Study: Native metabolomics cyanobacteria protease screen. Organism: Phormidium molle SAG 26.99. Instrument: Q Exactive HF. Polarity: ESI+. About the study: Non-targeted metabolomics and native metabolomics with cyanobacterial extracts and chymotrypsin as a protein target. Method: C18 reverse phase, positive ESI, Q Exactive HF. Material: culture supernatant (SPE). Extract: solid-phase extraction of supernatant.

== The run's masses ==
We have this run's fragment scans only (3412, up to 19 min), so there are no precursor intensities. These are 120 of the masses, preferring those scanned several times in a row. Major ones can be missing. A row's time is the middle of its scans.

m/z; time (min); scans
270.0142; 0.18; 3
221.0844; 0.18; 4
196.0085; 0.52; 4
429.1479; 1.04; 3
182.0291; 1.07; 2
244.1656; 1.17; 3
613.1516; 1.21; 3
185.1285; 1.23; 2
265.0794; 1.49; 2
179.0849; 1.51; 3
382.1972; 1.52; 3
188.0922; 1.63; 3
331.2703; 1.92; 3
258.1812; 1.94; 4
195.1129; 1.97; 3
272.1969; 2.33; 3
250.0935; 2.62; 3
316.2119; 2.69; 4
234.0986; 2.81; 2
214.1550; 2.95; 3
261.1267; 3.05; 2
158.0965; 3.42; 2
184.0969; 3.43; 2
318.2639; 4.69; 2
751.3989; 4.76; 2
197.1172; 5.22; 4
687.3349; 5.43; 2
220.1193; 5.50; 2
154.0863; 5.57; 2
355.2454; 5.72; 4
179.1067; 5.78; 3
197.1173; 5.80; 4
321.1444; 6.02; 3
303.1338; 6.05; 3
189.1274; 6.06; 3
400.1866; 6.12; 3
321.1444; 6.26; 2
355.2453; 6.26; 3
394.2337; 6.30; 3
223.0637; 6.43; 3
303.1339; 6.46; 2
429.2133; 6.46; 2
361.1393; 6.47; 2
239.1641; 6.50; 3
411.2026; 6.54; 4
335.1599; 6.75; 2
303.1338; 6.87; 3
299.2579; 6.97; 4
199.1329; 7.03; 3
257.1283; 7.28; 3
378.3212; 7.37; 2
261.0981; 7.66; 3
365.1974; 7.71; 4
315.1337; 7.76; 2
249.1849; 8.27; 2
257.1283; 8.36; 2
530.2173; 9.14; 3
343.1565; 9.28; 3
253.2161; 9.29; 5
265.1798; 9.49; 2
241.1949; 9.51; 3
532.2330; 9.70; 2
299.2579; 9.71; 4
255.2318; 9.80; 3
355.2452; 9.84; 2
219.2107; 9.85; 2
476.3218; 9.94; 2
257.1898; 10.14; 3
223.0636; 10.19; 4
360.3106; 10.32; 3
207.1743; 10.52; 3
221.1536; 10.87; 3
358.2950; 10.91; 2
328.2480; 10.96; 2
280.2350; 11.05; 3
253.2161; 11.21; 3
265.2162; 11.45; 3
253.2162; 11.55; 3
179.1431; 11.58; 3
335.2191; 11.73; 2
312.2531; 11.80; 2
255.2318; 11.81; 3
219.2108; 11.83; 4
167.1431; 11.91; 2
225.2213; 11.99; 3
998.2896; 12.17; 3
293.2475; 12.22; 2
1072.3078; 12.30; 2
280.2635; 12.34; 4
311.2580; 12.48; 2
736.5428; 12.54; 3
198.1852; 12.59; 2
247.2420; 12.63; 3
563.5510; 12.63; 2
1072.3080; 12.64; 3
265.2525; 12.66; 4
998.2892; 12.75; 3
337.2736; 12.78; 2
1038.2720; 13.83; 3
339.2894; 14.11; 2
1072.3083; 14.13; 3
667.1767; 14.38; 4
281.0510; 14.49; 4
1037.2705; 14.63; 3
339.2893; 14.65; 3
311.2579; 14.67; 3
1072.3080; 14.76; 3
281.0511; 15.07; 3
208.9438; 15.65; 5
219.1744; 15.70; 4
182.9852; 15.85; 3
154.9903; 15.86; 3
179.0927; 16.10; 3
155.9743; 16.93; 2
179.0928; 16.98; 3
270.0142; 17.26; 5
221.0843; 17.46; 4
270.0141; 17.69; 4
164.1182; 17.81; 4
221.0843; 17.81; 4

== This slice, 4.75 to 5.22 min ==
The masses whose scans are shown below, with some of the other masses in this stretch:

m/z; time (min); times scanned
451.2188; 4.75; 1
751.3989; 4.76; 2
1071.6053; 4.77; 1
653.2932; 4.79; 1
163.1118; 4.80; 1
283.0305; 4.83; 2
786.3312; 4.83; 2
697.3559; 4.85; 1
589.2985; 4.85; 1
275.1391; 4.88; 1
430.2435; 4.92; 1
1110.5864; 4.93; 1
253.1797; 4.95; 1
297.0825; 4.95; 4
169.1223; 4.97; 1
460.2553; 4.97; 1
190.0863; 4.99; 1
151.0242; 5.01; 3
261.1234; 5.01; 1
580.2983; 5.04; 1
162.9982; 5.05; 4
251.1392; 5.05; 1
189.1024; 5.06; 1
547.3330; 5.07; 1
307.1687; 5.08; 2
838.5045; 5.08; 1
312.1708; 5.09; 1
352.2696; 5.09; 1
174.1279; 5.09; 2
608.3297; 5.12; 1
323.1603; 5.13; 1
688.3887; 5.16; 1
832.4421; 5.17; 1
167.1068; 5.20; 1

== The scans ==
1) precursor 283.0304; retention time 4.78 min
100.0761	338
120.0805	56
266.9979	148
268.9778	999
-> Reads as inorganic or metal-containing ion. (p = 0.80)

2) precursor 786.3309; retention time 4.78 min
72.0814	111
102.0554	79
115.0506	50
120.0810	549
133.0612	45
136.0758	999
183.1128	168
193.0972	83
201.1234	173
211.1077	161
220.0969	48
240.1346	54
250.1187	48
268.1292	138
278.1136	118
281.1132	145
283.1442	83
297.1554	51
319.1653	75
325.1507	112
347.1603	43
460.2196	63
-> Small ions: 136.0758 C8H10NO+, 120.0810 C8H10N+, 115.0506 C4H7N2O2+, 102.0554 C4H8NO2+, 72.0814 C4H10N+. Often a marker: 136.0758 (tyrosine immonium), 120.0810 (phenylalanine immonium); isomers are possible.

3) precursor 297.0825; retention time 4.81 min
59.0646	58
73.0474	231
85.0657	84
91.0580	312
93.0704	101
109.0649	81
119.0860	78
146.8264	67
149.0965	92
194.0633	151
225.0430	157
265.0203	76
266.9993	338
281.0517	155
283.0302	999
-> Reads as iron adduct ion (FeC10H25O4S+). (p = 0.68)

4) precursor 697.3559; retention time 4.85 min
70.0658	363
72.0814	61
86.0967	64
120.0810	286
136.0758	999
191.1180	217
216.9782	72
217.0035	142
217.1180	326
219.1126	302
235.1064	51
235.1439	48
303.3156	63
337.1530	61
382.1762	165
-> Ion formula probably C35H49N6O9+. The call may need more than this one scan. (p = 0.55).
Annotated peaks: m/z 70.0658 C4H8N+; m/z 72.0814 C4H10N+; m/z 86.0967 C5H12N+; m/z 120.0810 C8H10N+; m/z 136.0758 C8H10NO+; m/z 191.1180 C11H15N2O+; m/z 217.1180 C9H17N2O4+; m/z 219.1126 C12H15N2O2+; m/z 235.1439 C13H19N2O2+

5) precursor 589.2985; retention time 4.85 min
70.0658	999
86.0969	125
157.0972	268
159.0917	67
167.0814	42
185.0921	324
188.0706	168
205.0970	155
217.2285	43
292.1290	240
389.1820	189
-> Likely formula C28H40N6O8 ([M+H]+, ion C28H41N6O8+). (p = 0.99).
Annotated peaks: m/z 70.0658 C4H8N+; m/z 86.0969 C5H12N+; m/z 157.0972 C7H13N2O2+; m/z 159.0917 C10H11N2+; m/z 167.0814 C8H11N2O2+; m/z 185.0921 C8H13N2O3+; m/z 188.0706 C11H10NO2+; m/z 205.0970 C11H13N2O2+; m/z 217.2285 C12H29N2O+; m/z 389.1820 C19H25N4O5+

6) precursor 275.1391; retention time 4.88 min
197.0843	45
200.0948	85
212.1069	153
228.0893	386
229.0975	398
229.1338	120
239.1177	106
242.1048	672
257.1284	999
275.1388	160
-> Likely formula C15H18N2O3 ([M+H]+, ion C15H19N2O3+). (p = 0.94).
Annotated peaks: m/z 212.1069 C14H14NO+ (CH5NO2 lost); m/z 228.0893 C13H12N2O2+•; m/z 229.0975 C13H13N2O2+ (C2H6O lost); m/z 229.1338 C14H17N2O+ (CH2O2 lost); m/z 239.1177 C15H15N2O+ (2 H2O lost); m/z 242.1048 C14H14N2O2+•; m/z 257.1284 C15H17N2O2+ (H2O lost); m/z 275.1388 C15H19N2O3+ precursor

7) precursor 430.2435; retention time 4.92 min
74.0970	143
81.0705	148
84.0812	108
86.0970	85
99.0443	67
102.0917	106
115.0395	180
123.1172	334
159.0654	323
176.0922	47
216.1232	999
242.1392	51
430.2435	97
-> Ion formula C21H36NO8+; adduct and structure open. (p = 0.99).
Annotated peaks: m/z 74.0970 C4H12N+; m/z 81.0705 C6H9+; m/z 84.0812 C5H10N+; m/z 86.0970 C5H12N+; m/z 99.0443 C5H7O2+; m/z 102.0917 C5H12NO+; m/z 115.0395 C5H7O3+; m/z 123.1172 C9H15+; m/z 159.0654 C7H11O4+; m/z 176.0922 C7H14NO4+; m/z 216.1232 C10H18NO4+; m/z 242.1392 C12H20NO4+; m/z 430.2435 C21H36NO8+ precursor

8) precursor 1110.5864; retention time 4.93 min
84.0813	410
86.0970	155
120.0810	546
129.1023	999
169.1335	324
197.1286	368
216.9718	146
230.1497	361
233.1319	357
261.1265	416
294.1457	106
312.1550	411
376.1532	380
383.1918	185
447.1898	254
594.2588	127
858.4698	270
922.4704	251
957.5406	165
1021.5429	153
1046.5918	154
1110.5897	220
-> Small ions: 169.1335 C9H17N2O+, 129.1023 C6H13N2O+, 120.0810 C8H10N+, 86.0970 C5H12N+, 84.0813 C5H10N+. Often a marker: 120.0810 (phenylalanine immonium), 86.0970 (leucine or isoleucine immonium), 84.0813 (lysine or pipecolate immonium); isomers are possible.

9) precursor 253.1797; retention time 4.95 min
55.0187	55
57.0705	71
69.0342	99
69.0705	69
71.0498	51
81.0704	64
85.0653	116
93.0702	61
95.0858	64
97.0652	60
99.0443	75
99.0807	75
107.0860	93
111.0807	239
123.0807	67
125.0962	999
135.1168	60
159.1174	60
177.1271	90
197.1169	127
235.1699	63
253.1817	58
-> Ion formula C15H25O3+; adduct and structure open. (p = 1.00).
Annotated peaks: m/z 55.0187 C3H3O+; m/z 57.0705 C4H9+; m/z 69.0342 C4H5O+; m/z 69.0705 C5H9+; m/z 71.0498 C4H7O+; m/z 81.0704 C6H9+; m/z 85.0653 C5H9O+; m/z 93.0702 C7H9+; m/z 95.0858 C7H11+; m/z 97.0652 C6H9O+; m/z 99.0443 C5H7O2+; m/z 99.0807 C6H11O+; m/z 107.0860 C8H11+; m/z 111.0807 C7H11O+; m/z 123.0807 C8H11O+; m/z 125.0962 C8H13O+; m/z 135.1168 C10H15+; m/z 159.1174 C12H15+; m/z 177.1271 C12H17O+ (C3H8O2 lost); m/z 197.1169 C11H17O3+ (C4H8 lost); m/z 235.1699 C15H23O2+ (H2O lost); m/z 253.1817 C15H25O3+ precursor

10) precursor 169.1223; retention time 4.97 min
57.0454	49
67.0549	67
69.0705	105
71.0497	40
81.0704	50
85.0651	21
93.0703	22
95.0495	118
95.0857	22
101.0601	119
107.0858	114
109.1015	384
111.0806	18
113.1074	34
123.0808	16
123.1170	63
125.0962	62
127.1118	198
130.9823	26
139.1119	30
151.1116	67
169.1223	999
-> Likely formula C10H16O2 ([M+H]+, ion C10H17O2+). (p = 0.94).
Annotated peaks: m/z 67.0549 C5H7+; m/z 69.0705 C5H9+; m/z 71.0497 C4H7O+ (C6H10O lost); m/z 81.0704 C6H9+ (C4H8O2 lost); m/z 85.0651 C5H9O+ (C5H8O lost); m/z 93.0703 C7H9+ (C3H8O2 lost); m/z 95.0495 C6H7O+ (C4H10O lost); m/z 95.0857 C7H11+ (C3H6O2 lost); m/z 101.0601 C5H9O2+ (C5H8 lost); m/z 107.0858 C8H11+ (C2H6O2 lost); m/z 109.1015 C8H13+ (C2H4O2 lost); m/z 111.0806 C7H11O+ (C3H6O lost); m/z 123.0808 C8H11O+ (C2H6O lost); m/z 123.1170 C9H15+ (CH2O2 lost); m/z 125.0962 C8H13O+ (C2H4O lost); m/z 127.1118 C8H15O+ (C2H2O lost); m/z 139.1119 C9H15O+ (CH2O lost); m/z 151.1116 C10H15O+ (H2O lost); m/z 169.1223 C10H17O2+ precursor

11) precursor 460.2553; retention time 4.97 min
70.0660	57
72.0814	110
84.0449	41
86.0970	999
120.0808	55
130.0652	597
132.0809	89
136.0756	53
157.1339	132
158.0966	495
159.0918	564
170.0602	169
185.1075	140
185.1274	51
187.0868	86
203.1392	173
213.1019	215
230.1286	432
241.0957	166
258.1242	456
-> Likely formula C23H33N5O5 ([M+H]+, ion C23H34N5O5+). (p = 0.77).
Annotated peaks: m/z 70.0660 C4H8N+; m/z 72.0814 C4H10N+; m/z 84.0449 C4H6NO+; m/z 86.0970 C5H12N+; m/z 120.0808 C8H10N+; m/z 130.0652 C9H8N+; m/z 132.0809 C9H10N+; m/z 136.0756 C8H10NO+; m/z 157.1339 C8H17N2O+; m/z 158.0966 C11H12N+; m/z 159.0918 C10H11N2+; m/z 170.0602 C11H8NO+; m/z 185.1075 C12H13N2+; m/z 187.0868 C11H11N2O+; m/z 203.1392 C9H19N2O3+; m/z 230.1286 C13H16N3O+; m/z 258.1242 C14H16N3O2+

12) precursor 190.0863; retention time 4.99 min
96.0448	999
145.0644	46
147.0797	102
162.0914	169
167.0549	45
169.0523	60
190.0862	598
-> Ion formula C11H12NO2+; adduct and structure open. (p = 0.99).
Annotated peaks: m/z 96.0448 C5H6NO+ (C6H6O lost); m/z 145.0644 C10H9O+ (CH3NO lost); m/z 162.0914 C10H12NO+ (CO lost); m/z 190.0862 C11H12NO2+ precursor

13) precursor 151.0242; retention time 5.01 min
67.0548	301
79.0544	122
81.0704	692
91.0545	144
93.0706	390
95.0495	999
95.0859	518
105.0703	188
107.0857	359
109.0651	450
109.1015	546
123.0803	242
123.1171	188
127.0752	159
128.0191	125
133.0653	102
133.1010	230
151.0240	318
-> Not annotated.

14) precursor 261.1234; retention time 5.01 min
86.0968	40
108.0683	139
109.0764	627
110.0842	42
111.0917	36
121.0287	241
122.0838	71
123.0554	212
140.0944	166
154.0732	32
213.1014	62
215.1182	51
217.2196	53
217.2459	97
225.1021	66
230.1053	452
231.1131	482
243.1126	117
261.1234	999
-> Ion formula C14H17N2O3+; adduct and structure open. (p = 0.95).
Annotated peaks: m/z 86.0968 C5H12N+; m/z 108.0683 C6H8N2+•; m/z 109.0764 C6H9N2+; m/z 111.0917 C6H11N2+; m/z 121.0287 C7H5O2+; m/z 122.0838 C7H10N2+•; m/z 123.0554 C6H7N2O+; m/z 215.1182 C13H15N2O+ (CH2O2 lost); m/z 225.1021 C14H13N2O+ (2 H2O lost); m/z 230.1053 C13H14N2O2+•; m/z 231.1131 C13H15N2O2+ (CH2O lost); m/z 243.1126 C14H15N2O2+ (H2O lost); m/z 261.1234 C14H17N2O3+ precursor

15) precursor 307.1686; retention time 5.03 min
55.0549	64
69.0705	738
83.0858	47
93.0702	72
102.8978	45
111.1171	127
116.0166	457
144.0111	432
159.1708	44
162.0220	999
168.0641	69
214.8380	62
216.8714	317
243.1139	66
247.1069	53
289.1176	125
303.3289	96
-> Ion formula probably C13H27N2O4S+. (p = 0.73).
Annotated peaks: m/z 55.0549 C4H7+; m/z 69.0705 C5H9+; m/z 83.0858 C6H11+; m/z 93.0702 C7H9+; m/z 111.1171 C8H15+; m/z 116.0166 C4H6NOS+; m/z 144.0111 C5H6NO2S+; m/z 162.0220 C5H8NO3S+

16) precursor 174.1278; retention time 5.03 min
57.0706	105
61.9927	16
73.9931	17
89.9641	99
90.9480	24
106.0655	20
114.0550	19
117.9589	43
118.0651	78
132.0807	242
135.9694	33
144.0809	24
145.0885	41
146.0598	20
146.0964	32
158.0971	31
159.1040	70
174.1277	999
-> [M+H]+ of C12H15N; best candidate, uncertain: 2,2,4-Trimethyl-1,2-dihydroquinoline, CC1=CC(C)(C)Nc2ccccc21. (p = 0.64).
Annotated peaks: m/z 57.0706 C4H9+; m/z 106.0655 C7H8N+ (C5H8 lost); m/z 118.0651 C8H8N+ (C4H8 lost); m/z 132.0807 C9H10N+ (C3H6 lost); m/z 144.0809 C10H10N+ (C2H6 lost); m/z 145.0885 C10H11N+•; m/z 146.0964 C10H12N+ (C2H4 lost); m/z 158.0971 C11H12N+ (CH4 lost); m/z 159.1040 C11H13N+•; m/z 174.1277 C12H16N+ precursor
Chance of each structure for C12H15N [M+H]+: 2,2,4-Trimethyl-1,2-dihydroquinoline, CC1=CC(C)(C)Nc2ccccc21, p=64%; 3-tert-butyl-1H-indole, CC(C)(C)c1c[nH]c2ccccc12, p=6%; 2-tert-butyl-3H-indole, CC(C)(C)C1=Nc2ccccc2C1, p=4%; none of these, p=26%

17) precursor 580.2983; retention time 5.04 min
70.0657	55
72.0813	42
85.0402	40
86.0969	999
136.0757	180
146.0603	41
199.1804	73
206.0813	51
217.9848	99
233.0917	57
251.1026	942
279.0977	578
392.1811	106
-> Small ions: 136.0757 C8H10NO+, 86.0969 C5H12N+, 70.0657 C4H8N+. Often a marker: 136.0757 (tyrosine immonium), 86.0969 (leucine or isoleucine immonium); isomers are possible.

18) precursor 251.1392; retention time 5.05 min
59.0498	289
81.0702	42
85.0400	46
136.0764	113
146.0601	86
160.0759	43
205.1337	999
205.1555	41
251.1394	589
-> Ion formula probably C13H19N2O3+. (p = 0.85). Class: Carboxylic acids and derivatives.
Annotated peaks: m/z 59.0498 C3H7O+; m/z 81.0702 C6H9+; m/z 85.0400 C3H5N2O+; m/z 136.0764 C8H10NO+; m/z 146.0601 C9H8NO+; m/z 160.0759 C10H10NO+ (C3H9NO2 lost); m/z 205.1337 C12H17N2O+ (CH2O2 lost); m/z 251.1394 C13H19N2O3+ precursor

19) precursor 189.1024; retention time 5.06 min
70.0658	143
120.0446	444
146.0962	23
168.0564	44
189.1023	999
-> Likely formula C11H12N2O ([M+H]+, ion C11H13N2O+). (p = 0.91).
Annotated peaks: m/z 70.0658 C4H8N+; m/z 120.0446 C7H6NO+ (C4H7N lost); m/z 146.0962 C10H12N+ (HNCO lost); m/z 189.1023 C11H13N2O+ precursor
Chance of each structure for C11H12N2O [M+H]+: 1,2,3,9-tetrahydropyrrolo[2,1-b]quinazolin-9-ol, OC1c2ccccc2N=C2CCCN21, p=48%; 2-propan-2-yl-3H-quinazolin-4-one, CC(C)c1nc2ccccc2c(=O)[nH]1, p=6%; none of these, p=46%

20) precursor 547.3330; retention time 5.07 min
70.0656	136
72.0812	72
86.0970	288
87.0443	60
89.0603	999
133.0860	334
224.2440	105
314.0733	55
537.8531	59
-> Small ions: 133.0860 C6H13O3+, 89.0603 C4H9O2+, 87.0443 C4H7O2+, 86.0970 C5H12N+, 72.0812 C4H10N+, 70.0656 C4H8N+. Often a marker: 133.0860 (polyethylene glycol unit), 89.0603 (polyethylene glycol unit), 86.0970 (leucine or isoleucine immonium); isomers are possible.

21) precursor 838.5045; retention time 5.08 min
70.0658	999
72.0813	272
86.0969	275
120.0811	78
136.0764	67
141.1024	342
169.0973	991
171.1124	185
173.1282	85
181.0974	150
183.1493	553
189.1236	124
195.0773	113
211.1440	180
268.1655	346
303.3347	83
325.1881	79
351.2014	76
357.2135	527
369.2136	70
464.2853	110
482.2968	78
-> Small ions: 169.0973 C8H13N2O2+, 141.1024 C7H13N2O+, 136.0764 C8H10NO+, 120.0811 C8H10N+, 86.0969 C5H12N+, 72.0813 C4H10N+, 70.0658 C4H8N+. Often a marker: 86.0969 (leucine or isoleucine immonium), 70.0658 (proline immonium); isomers are possible.

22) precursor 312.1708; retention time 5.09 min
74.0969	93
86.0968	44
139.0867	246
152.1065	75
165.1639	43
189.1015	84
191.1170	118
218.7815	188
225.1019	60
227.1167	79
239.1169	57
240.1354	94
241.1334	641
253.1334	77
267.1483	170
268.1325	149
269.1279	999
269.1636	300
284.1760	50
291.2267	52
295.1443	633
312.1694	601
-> Neutral losses: NH3 to 295.1443. Small ions: 139.0867 C7H11N2O+, 74.0969 C4H12N+.

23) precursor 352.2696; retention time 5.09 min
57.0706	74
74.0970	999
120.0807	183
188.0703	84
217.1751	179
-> Small ions: 120.0807 C8H10N+, 74.0970 C4H12N+. Often a marker: 120.0807 (phenylalanine immonium); isomers are possible. Tentative formulas, best first: C17H38NO6+, score 0.55.

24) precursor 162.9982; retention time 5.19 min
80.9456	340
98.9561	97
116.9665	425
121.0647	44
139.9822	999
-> Reads as inorganic or metal-containing ion. (p = 0.80)

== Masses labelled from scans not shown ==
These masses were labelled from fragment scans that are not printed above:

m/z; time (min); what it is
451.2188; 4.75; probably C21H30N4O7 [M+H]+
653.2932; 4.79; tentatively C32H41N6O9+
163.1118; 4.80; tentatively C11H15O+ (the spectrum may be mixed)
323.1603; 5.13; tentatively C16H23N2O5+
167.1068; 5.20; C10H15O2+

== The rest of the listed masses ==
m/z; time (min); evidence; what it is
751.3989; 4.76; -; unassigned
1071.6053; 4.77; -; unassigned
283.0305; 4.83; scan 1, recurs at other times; probably an inorganic or metal-containing ion (perhaps background, or a peak's tail)
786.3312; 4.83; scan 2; unassigned
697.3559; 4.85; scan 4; tentatively C35H49N6O9+
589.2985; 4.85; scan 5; probably C28H40N6O8 [M+H]+
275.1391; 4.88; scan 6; probably C15H18N2O3 [M+H]+
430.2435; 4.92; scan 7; C21H36NO8+
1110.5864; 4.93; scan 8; unassigned
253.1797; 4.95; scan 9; C15H25O3+
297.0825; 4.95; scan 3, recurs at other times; probably an iron adduct ion (perhaps background, or a peak's tail)
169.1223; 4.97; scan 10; probably C10H16O2 [M+H]+
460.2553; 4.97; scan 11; probably C23H33N5O5 [M+H]+
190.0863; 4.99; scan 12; C11H12NO2+
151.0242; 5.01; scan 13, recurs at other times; unassigned (perhaps background, or a peak's tail)
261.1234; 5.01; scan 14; C14H17N2O3+
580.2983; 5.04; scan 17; unassigned
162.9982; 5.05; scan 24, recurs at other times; probably an inorganic or metal-containing ion (perhaps background, or a peak's tail)
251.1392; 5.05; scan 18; tentatively C13H19N2O3+
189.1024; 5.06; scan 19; probably C11H12N2O [M+H]+
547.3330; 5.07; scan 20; unassigned
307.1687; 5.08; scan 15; tentatively C13H27N2O4S+
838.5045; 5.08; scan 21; unassigned
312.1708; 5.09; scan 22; unassigned
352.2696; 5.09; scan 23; unassigned
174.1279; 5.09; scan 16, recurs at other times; tentatively 2,2,4-Trimethyl-1,2-dihydroquinoline, C12H15N [M+H]+, usually a lab contaminant (perhaps background, or a peak's tail)
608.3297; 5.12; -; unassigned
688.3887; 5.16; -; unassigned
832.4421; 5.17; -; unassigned